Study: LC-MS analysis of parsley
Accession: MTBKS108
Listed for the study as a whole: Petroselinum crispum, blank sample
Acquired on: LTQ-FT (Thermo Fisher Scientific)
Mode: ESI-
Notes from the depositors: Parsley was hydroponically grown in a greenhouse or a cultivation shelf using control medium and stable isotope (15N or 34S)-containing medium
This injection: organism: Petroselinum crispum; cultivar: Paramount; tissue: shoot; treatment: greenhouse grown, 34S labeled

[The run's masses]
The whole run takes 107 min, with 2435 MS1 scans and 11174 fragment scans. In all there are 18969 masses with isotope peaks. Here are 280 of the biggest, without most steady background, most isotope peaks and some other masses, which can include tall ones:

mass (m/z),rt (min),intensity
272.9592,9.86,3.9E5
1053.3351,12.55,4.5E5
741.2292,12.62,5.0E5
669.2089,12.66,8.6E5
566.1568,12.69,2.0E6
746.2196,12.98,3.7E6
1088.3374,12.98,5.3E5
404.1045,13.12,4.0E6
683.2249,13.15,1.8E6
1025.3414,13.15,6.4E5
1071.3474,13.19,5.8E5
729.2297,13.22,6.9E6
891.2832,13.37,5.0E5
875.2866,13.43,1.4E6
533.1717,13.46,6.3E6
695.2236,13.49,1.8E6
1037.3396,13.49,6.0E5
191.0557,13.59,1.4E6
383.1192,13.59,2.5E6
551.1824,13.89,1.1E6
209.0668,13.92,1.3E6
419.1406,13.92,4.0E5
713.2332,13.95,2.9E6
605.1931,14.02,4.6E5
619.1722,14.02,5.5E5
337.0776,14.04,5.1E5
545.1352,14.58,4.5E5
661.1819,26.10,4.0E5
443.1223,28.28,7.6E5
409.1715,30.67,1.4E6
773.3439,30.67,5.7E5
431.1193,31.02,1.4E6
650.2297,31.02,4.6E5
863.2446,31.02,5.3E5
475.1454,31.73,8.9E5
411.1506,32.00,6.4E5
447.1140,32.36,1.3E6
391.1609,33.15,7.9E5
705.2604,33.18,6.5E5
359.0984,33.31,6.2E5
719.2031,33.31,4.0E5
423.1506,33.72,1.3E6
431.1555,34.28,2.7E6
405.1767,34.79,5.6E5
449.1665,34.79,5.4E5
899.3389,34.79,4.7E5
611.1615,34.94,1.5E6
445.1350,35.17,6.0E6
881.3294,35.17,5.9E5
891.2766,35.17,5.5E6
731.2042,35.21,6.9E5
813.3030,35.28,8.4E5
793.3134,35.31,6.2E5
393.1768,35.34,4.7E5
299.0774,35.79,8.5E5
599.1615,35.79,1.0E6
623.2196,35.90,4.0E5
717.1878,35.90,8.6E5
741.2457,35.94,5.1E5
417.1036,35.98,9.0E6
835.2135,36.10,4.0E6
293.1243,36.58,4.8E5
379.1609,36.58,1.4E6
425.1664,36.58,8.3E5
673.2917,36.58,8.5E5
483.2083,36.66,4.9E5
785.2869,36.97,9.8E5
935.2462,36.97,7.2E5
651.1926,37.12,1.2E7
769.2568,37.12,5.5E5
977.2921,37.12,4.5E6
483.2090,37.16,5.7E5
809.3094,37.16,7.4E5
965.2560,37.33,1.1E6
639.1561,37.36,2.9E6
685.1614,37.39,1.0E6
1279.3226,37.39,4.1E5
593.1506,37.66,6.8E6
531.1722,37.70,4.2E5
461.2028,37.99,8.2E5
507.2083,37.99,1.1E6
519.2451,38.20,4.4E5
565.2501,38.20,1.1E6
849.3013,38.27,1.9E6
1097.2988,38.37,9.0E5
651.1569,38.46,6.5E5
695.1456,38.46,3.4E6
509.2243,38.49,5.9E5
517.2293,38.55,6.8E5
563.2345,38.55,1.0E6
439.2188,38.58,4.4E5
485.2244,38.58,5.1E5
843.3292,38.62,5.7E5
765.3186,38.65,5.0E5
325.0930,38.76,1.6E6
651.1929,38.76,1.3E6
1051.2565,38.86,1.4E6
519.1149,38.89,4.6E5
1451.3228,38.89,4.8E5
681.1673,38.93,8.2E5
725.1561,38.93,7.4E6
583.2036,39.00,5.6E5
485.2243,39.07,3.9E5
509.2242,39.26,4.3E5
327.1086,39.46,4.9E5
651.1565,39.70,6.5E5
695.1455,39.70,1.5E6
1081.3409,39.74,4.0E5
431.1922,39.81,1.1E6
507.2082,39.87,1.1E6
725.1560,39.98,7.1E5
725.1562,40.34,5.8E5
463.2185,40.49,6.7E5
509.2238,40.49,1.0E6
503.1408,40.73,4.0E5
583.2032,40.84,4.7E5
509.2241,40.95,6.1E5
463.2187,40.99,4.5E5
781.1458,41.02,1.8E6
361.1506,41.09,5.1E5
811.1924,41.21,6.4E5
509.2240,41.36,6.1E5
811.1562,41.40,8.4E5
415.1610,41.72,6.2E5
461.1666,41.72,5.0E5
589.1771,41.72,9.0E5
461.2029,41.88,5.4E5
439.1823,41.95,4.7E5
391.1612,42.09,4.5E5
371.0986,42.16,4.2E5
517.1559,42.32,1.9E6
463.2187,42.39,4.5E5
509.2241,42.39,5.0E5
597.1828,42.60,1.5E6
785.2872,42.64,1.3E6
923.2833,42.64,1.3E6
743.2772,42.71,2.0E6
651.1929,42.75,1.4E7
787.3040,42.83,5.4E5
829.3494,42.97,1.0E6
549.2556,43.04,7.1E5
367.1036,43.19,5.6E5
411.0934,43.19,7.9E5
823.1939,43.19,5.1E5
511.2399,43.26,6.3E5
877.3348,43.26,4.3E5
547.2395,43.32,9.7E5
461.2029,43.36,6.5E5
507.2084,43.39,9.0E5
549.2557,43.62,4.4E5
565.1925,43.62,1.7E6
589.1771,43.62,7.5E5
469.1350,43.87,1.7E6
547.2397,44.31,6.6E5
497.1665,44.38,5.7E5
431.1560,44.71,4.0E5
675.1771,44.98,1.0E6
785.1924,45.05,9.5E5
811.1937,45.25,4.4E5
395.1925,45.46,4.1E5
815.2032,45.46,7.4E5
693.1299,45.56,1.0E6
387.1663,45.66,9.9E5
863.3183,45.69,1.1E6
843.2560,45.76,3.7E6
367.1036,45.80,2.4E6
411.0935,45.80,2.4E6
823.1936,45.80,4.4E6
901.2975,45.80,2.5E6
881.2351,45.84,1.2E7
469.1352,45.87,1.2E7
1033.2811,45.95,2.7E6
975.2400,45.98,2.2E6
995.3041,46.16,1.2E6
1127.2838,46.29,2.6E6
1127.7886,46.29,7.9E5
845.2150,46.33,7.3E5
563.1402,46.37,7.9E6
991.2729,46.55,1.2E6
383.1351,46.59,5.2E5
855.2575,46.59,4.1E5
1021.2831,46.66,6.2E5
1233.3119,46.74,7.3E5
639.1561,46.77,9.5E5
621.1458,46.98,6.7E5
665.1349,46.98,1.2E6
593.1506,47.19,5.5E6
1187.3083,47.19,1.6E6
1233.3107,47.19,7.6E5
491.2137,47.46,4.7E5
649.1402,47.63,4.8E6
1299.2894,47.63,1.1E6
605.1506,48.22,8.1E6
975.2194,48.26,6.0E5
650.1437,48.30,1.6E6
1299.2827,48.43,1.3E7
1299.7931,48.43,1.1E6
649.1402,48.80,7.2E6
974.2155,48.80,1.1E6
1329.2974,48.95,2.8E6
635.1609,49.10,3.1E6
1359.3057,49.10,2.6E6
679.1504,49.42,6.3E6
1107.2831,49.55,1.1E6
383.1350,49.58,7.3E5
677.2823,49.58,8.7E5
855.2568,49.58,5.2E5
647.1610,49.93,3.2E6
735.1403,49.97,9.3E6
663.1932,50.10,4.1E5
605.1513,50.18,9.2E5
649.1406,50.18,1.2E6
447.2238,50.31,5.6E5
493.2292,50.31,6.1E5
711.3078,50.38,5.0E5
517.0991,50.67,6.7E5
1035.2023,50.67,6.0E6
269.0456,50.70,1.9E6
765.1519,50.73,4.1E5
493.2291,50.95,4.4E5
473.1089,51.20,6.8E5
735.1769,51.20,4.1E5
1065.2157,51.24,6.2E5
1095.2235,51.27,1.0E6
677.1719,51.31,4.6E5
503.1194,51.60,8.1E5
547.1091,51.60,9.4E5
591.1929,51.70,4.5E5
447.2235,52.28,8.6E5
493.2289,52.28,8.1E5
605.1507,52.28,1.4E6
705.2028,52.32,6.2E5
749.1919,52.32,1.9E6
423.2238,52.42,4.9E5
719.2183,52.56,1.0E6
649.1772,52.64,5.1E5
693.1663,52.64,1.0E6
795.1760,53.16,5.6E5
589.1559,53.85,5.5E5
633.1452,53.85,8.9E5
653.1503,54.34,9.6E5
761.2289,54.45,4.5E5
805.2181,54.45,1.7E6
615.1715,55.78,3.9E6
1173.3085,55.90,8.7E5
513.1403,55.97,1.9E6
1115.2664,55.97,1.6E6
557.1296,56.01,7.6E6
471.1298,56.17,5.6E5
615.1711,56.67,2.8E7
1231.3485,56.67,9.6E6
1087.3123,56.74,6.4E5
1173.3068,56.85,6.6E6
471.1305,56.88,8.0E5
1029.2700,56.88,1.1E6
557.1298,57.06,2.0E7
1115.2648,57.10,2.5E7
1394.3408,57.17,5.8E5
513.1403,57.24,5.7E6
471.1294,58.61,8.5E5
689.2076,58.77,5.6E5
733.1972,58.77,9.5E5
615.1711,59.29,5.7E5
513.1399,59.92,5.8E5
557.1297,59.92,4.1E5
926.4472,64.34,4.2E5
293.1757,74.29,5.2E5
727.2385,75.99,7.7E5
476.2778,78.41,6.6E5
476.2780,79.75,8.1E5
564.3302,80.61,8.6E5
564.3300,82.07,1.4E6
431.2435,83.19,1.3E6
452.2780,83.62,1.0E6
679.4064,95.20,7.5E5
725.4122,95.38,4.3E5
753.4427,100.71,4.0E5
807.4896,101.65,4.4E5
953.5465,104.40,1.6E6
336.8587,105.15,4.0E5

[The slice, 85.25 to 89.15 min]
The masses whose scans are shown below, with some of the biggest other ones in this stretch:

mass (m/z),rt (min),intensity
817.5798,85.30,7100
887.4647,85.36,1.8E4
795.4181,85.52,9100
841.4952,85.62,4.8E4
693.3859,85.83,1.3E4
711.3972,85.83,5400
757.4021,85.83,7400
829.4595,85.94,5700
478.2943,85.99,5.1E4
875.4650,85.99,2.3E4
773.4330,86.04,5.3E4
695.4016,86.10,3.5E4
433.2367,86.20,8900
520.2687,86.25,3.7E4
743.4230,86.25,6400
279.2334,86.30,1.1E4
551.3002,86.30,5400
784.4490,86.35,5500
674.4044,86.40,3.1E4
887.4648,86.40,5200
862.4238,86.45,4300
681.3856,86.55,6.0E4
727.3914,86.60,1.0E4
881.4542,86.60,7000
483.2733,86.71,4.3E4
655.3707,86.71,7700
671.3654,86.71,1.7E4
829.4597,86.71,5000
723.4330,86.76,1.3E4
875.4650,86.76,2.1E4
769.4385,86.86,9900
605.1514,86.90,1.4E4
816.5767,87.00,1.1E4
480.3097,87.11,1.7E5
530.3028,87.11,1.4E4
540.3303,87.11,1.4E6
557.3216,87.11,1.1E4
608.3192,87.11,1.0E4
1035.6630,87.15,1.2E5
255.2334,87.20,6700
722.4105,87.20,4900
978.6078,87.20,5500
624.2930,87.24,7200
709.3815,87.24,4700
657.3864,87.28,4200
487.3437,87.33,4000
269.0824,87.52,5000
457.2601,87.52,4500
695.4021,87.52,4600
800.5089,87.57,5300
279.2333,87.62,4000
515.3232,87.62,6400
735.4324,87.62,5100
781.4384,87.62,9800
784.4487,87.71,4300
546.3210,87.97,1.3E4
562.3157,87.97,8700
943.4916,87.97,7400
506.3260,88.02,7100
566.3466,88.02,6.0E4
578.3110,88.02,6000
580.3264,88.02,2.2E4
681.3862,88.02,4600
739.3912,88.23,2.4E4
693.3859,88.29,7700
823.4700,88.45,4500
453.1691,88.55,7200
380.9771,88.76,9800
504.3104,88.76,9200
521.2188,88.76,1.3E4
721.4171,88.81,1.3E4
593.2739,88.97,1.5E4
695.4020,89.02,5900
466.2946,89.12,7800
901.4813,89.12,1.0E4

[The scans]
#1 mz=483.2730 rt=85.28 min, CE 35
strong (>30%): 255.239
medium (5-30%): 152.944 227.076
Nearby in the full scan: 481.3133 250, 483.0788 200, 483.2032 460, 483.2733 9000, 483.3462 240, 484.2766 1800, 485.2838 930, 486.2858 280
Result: The ion is C22H44O9P-. This scan alone may not settle the call. Much of the strong signal is not assigned to this ion.

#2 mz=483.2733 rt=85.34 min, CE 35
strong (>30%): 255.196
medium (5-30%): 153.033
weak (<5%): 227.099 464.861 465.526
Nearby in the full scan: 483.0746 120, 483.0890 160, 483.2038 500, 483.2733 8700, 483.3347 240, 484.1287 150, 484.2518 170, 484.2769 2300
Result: A weak lead: LPG 16:0, C22H45O9P, [M-H]-. This scan alone may not settle the call. Estimated probability 0.59.
Peaks: 153.033: C4H10O4P-; 255.196: C15H27O3-

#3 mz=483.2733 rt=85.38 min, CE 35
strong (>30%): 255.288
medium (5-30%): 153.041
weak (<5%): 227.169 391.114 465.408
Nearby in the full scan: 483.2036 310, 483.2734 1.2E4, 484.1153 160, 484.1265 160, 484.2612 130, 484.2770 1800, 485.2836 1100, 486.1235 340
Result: The ion is C22H44O9P-. This scan alone may not settle the call. Much of the strong signal is not assigned to this ion.

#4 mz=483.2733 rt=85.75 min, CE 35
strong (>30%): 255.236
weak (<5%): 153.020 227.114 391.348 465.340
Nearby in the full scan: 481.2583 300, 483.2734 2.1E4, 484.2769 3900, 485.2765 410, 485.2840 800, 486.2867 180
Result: Best ion formula, uncertain: C22H44O9P-. Much of the strong signal is not assigned to this ion.

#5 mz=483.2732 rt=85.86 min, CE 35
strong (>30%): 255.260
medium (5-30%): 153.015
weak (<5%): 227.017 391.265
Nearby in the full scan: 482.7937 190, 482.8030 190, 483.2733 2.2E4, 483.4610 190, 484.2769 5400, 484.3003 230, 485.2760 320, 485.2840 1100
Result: Best ion formula, uncertain: C22H44O9P-. This scan alone may not settle the call. Much of the strong signal is not assigned to this ion.

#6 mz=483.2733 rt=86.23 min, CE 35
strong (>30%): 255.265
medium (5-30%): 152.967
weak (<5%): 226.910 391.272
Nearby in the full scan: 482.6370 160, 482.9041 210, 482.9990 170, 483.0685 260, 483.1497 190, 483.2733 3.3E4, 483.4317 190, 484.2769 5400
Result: The ion is C22H44O9P-. This scan alone may not settle the call. Much of the strong signal is not assigned to this ion.

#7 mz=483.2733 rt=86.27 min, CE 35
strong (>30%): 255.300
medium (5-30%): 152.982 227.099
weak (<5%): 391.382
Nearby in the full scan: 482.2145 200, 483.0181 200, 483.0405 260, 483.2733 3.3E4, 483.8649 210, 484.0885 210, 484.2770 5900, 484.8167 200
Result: The ion is C22H44O9P-. This scan alone may not settle the call. Much of the strong signal is not assigned to this ion.

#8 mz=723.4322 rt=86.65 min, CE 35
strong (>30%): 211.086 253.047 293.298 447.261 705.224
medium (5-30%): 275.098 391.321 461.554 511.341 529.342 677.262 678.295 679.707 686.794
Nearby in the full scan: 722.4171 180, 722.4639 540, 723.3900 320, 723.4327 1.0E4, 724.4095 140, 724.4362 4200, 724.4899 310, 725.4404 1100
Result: Best ion formula, uncertain: C39H63O12-. This scan alone may not settle the call. Much of the strong signal is not assigned to this ion.

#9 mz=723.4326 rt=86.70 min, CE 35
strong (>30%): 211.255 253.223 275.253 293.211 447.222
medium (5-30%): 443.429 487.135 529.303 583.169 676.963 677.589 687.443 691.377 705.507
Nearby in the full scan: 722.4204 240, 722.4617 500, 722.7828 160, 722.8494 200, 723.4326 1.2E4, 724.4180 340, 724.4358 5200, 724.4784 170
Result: Best ion formula, uncertain: C39H63O12-. Much of the strong signal is not assigned to this ion.

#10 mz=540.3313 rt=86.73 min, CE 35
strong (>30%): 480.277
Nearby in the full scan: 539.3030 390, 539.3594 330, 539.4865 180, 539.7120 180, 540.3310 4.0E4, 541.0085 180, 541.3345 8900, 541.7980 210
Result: The ion is C25H51NO9P-. This scan alone may not settle the call.

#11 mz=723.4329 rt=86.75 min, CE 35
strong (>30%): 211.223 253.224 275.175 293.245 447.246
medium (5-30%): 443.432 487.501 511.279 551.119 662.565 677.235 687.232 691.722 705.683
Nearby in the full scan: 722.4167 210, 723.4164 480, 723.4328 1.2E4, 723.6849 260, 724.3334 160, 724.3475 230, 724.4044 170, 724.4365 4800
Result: Best ion formula, uncertain: C39H63O12-. This scan alone may not settle the call. Much of the strong signal is not assigned to this ion.

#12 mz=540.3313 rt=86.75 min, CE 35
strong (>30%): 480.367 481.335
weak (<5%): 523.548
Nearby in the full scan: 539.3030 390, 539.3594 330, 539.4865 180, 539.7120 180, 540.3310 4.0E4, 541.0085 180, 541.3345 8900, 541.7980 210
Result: The ion is C25H51NO9P-. This scan alone may not settle the call. Much of the strong signal is not assigned to this ion.

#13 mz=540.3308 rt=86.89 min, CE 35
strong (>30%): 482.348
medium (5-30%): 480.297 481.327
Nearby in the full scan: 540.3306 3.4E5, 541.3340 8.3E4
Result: Best ion formula, uncertain: C25H51NO9P-.

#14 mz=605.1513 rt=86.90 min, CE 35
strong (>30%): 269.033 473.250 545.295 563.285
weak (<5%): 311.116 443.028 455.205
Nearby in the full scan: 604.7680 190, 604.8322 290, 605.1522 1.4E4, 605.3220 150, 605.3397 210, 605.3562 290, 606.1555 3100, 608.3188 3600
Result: Best ion formula, uncertain: C28H29O15-. This scan alone may not settle the call. Much of the strong signal is not assigned to this ion.

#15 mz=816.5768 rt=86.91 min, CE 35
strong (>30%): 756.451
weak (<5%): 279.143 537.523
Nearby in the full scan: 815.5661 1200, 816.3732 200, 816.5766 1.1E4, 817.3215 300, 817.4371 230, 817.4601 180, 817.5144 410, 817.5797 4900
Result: Best ion formula, uncertain: C44H83NO10P-. Much of the strong signal is not assigned to this ion.

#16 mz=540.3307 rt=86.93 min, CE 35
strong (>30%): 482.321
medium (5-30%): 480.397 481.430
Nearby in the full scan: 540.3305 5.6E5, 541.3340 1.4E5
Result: Best ion formula, uncertain: C25H51NO9P-. Another ion of the same compound would help confirm this.

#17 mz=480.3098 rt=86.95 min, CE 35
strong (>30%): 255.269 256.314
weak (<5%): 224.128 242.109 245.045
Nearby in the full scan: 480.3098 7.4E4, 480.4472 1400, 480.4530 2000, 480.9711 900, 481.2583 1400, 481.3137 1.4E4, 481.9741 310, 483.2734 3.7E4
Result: Best ion formula, uncertain: C23H47NO7P-. Another ion of the same compound would help confirm this. Estimated probability 0.81.
Peaks: 255.269: C17H35O-

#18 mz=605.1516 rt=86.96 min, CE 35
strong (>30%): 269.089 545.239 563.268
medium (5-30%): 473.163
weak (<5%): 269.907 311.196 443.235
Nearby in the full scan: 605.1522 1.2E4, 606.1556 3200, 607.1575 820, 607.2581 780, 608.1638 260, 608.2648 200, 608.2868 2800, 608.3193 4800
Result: Best ion formula, uncertain: C28H29O15-. This scan alone may not settle the call. Much of the strong signal is not assigned to this ion.

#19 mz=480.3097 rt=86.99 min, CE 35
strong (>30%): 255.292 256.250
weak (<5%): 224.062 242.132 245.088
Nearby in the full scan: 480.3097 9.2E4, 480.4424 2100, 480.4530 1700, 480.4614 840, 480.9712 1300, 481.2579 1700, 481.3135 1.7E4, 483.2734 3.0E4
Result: The ion is C23H47NO7P-. Another ion of the same compound would help confirm this. Much of the strong signal is not assigned to this ion.

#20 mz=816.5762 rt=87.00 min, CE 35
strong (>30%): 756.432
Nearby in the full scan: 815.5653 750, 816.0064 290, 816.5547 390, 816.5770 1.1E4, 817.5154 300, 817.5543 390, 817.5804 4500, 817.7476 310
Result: The ion is C44H83NO10P-. Much of the strong signal is not assigned to this ion.

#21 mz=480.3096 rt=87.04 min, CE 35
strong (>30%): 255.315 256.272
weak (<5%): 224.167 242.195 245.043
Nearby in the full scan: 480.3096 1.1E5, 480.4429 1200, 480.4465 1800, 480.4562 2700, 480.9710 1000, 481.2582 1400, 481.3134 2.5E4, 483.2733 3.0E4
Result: The ion is C23H47NO7P-. Another ion of the same compound would help confirm this. Much of the strong signal is not assigned to this ion.

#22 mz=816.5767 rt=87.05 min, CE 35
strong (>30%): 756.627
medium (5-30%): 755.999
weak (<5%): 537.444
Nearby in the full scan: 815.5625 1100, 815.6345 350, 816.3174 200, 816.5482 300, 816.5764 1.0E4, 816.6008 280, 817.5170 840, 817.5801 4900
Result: Best ion formula, uncertain: C44H83NO10P-. Much of the strong signal is not assigned to this ion.

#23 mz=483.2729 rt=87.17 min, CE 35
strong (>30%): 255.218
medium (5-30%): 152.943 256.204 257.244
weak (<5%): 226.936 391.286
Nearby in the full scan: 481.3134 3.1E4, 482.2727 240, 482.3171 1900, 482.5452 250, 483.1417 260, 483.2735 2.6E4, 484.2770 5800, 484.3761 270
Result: The ion is C22H44O9P-. This scan alone may not settle the call. Much of the strong signal is not assigned to this ion.

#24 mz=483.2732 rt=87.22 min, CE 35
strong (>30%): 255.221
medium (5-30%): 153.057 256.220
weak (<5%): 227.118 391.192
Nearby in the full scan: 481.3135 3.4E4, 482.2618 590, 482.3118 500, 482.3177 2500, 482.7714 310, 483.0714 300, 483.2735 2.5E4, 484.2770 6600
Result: The ion is C22H44O9P-. This scan alone may not settle the call. Much of the strong signal is not assigned to this ion.

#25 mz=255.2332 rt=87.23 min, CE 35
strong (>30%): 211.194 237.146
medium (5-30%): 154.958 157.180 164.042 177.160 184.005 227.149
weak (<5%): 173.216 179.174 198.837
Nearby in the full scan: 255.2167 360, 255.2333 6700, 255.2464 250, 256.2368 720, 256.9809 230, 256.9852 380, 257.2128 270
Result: Best ion formula, uncertain: C16H31O2-. Much of the strong signal is not assigned to this ion.

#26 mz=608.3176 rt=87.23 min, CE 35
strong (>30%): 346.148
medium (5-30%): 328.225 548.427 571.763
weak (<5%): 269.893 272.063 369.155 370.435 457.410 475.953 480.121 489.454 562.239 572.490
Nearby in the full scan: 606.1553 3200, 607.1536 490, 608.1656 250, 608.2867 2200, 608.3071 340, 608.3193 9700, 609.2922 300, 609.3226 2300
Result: This mass peaks at the same time as that of scan 10, and the two masses fit one molecule, C24H50NO7P, as [M+HCOO]- there and [M+HCOO+HCOONa]- here. Without that clue: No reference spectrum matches. Ranked ion formulas (unconfirmed): C30H46N3O10- 0.08; C28H51NO11P- 0.08.

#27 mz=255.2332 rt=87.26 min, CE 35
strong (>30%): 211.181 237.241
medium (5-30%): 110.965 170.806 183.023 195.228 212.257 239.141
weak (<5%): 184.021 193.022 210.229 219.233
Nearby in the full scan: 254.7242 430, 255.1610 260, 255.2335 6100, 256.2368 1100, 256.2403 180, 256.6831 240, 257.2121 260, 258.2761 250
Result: Best ion formula, uncertain: C16H31O2-. This scan alone may not settle the call. Much of the strong signal is not assigned to this ion.

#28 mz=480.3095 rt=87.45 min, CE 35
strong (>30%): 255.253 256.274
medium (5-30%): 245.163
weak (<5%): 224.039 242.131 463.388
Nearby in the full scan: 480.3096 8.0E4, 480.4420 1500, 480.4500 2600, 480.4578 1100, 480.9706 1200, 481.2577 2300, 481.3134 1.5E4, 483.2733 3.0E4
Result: The ion is C23H47NO7P-. This scan alone may not settle the call. Much of the strong signal is not assigned to this ion.

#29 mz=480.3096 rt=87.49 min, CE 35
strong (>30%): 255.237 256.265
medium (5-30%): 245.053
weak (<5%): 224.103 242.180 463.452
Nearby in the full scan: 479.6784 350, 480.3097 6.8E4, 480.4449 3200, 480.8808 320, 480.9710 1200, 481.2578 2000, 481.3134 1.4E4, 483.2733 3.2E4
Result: Best ion formula, uncertain: C23H47NO7P-. Estimated probability 0.59.
Peaks: 256.265: C16H34NO-
Candidates for C23H48NO7P [M-H]-, with the chance of each: 0.16 CCCCCCCCCCCCCCCC(=O)OCC(O)COP(=O)(O)OCCN(C)C; 0.05 CCCCCCCCCCCCCCCC(=O)OC(COCC)COP(=O)(O)OCCN; 0.79 other

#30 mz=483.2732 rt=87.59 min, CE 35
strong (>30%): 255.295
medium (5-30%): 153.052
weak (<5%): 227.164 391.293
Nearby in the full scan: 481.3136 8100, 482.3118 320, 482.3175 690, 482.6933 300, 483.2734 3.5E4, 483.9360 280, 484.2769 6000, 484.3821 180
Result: The ion is C22H44O9P-. This scan alone may not settle the call. Much of the strong signal is not assigned to this ion.

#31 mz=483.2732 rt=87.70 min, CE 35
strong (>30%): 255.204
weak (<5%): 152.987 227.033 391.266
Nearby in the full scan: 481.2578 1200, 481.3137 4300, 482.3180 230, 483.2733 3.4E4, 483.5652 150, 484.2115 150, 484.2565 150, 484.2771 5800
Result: The ion is C22H44O9P-. This scan alone may not settle the call. Much of the strong signal is not assigned to this ion.

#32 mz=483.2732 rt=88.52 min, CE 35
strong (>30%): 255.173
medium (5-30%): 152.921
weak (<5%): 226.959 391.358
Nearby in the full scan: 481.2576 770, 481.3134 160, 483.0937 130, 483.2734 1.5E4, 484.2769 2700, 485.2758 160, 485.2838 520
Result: Best ion formula, uncertain: C22H44O9P-. Estimated probability 0.84.
Peaks: 255.173: C11H28O4P-

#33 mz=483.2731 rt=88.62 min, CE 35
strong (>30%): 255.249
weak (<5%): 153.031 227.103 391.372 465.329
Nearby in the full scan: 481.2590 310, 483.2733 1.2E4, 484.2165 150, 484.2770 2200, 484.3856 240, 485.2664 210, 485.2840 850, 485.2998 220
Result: Best ion formula, uncertain: C22H44O9P-. This scan alone may not settle the call. Much of the strong signal is not assigned to this ion.

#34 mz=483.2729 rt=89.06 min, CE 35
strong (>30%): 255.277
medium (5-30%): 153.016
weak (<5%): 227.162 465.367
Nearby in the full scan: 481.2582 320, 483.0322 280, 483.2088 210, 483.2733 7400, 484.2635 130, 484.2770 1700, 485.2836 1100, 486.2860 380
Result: The ion is C22H44O9P-. This scan alone may not settle the call. Much of the strong signal is not assigned to this ion.

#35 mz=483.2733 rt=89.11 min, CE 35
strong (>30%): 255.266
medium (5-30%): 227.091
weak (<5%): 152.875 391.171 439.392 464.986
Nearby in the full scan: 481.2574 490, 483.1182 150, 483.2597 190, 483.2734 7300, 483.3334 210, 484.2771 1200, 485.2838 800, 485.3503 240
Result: Best ion formula, uncertain: C22H44O9P-. This scan alone may not settle the call. Much of the strong signal is not assigned to this ion.

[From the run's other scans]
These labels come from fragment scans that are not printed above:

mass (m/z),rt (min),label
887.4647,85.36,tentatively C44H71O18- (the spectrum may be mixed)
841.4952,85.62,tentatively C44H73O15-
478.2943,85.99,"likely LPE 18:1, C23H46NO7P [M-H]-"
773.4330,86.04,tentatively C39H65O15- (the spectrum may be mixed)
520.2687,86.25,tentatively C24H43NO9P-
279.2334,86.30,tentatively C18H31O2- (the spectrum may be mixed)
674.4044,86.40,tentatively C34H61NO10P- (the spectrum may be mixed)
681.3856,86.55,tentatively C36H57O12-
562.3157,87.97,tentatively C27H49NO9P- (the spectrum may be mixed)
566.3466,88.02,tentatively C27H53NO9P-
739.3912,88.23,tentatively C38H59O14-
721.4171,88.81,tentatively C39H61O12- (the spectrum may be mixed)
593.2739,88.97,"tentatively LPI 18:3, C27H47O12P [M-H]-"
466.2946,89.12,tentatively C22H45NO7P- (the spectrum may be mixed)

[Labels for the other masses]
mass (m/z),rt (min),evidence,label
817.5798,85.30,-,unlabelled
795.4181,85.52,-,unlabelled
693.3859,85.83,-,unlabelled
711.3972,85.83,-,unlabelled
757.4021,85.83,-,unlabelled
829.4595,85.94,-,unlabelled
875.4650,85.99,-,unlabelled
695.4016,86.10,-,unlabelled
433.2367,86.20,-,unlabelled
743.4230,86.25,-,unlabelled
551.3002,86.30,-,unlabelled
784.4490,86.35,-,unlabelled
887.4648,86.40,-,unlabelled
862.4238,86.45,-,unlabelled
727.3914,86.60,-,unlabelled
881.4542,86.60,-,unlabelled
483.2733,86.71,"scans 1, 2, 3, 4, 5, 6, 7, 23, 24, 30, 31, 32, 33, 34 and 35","tentatively LPG 16:0, C22H45O9P [M-H]-"
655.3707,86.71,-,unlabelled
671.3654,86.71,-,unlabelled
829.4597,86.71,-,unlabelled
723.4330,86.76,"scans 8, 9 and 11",tentatively C39H63O12- (the spectrum may be mixed)
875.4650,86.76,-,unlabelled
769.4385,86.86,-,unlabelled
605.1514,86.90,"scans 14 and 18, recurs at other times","tentatively C28H29O15- (the spectrum may be mixed) (perhaps background, or a peak's tail)"
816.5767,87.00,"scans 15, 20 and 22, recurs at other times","tentatively C44H83NO10P- (the spectrum may be mixed) (perhaps background, or a peak's tail)"
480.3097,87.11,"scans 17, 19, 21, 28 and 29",tentatively C23H47NO7P-
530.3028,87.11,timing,probably [M+Cl]- of the molecule that gives 540.3303 (C24H50NO7P)
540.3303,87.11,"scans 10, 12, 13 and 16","probably C25H51NO9P-, which with 530.3028, 557.3216 and 608.3192 fits [M+HCOO]- of C24H50NO7P"
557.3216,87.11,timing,probably [M+NO3]- of the molecule that gives 540.3303 (C24H50NO7P)
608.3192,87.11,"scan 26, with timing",probably [M+HCOO+HCOONa]- of the molecule that gives 540.3303 (C24H50NO7P)
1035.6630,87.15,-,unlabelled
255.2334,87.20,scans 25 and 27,tentatively C16H31O2- (the spectrum may be mixed)
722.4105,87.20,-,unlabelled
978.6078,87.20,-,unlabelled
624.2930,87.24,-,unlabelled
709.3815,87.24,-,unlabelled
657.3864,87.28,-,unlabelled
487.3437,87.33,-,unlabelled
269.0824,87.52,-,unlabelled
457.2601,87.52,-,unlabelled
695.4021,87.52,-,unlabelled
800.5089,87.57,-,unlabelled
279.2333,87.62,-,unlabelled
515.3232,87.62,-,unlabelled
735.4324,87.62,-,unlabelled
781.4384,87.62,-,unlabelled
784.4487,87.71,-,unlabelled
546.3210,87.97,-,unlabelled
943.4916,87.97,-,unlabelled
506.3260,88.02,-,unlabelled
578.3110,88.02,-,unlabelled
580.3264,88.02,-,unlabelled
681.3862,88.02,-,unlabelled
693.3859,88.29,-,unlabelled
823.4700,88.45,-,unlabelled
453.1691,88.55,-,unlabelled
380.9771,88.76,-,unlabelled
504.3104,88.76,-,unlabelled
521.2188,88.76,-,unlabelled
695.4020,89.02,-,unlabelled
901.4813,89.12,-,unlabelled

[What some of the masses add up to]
- At 87.11 min, 4 masses probably come from one molecule, C24H50NO7P: 540.3303 [M+HCOO]-, 530.3028 [M+Cl]-, 557.3216 [M+NO3]- and 608.3192 [M+HCOO+HCOONa]-.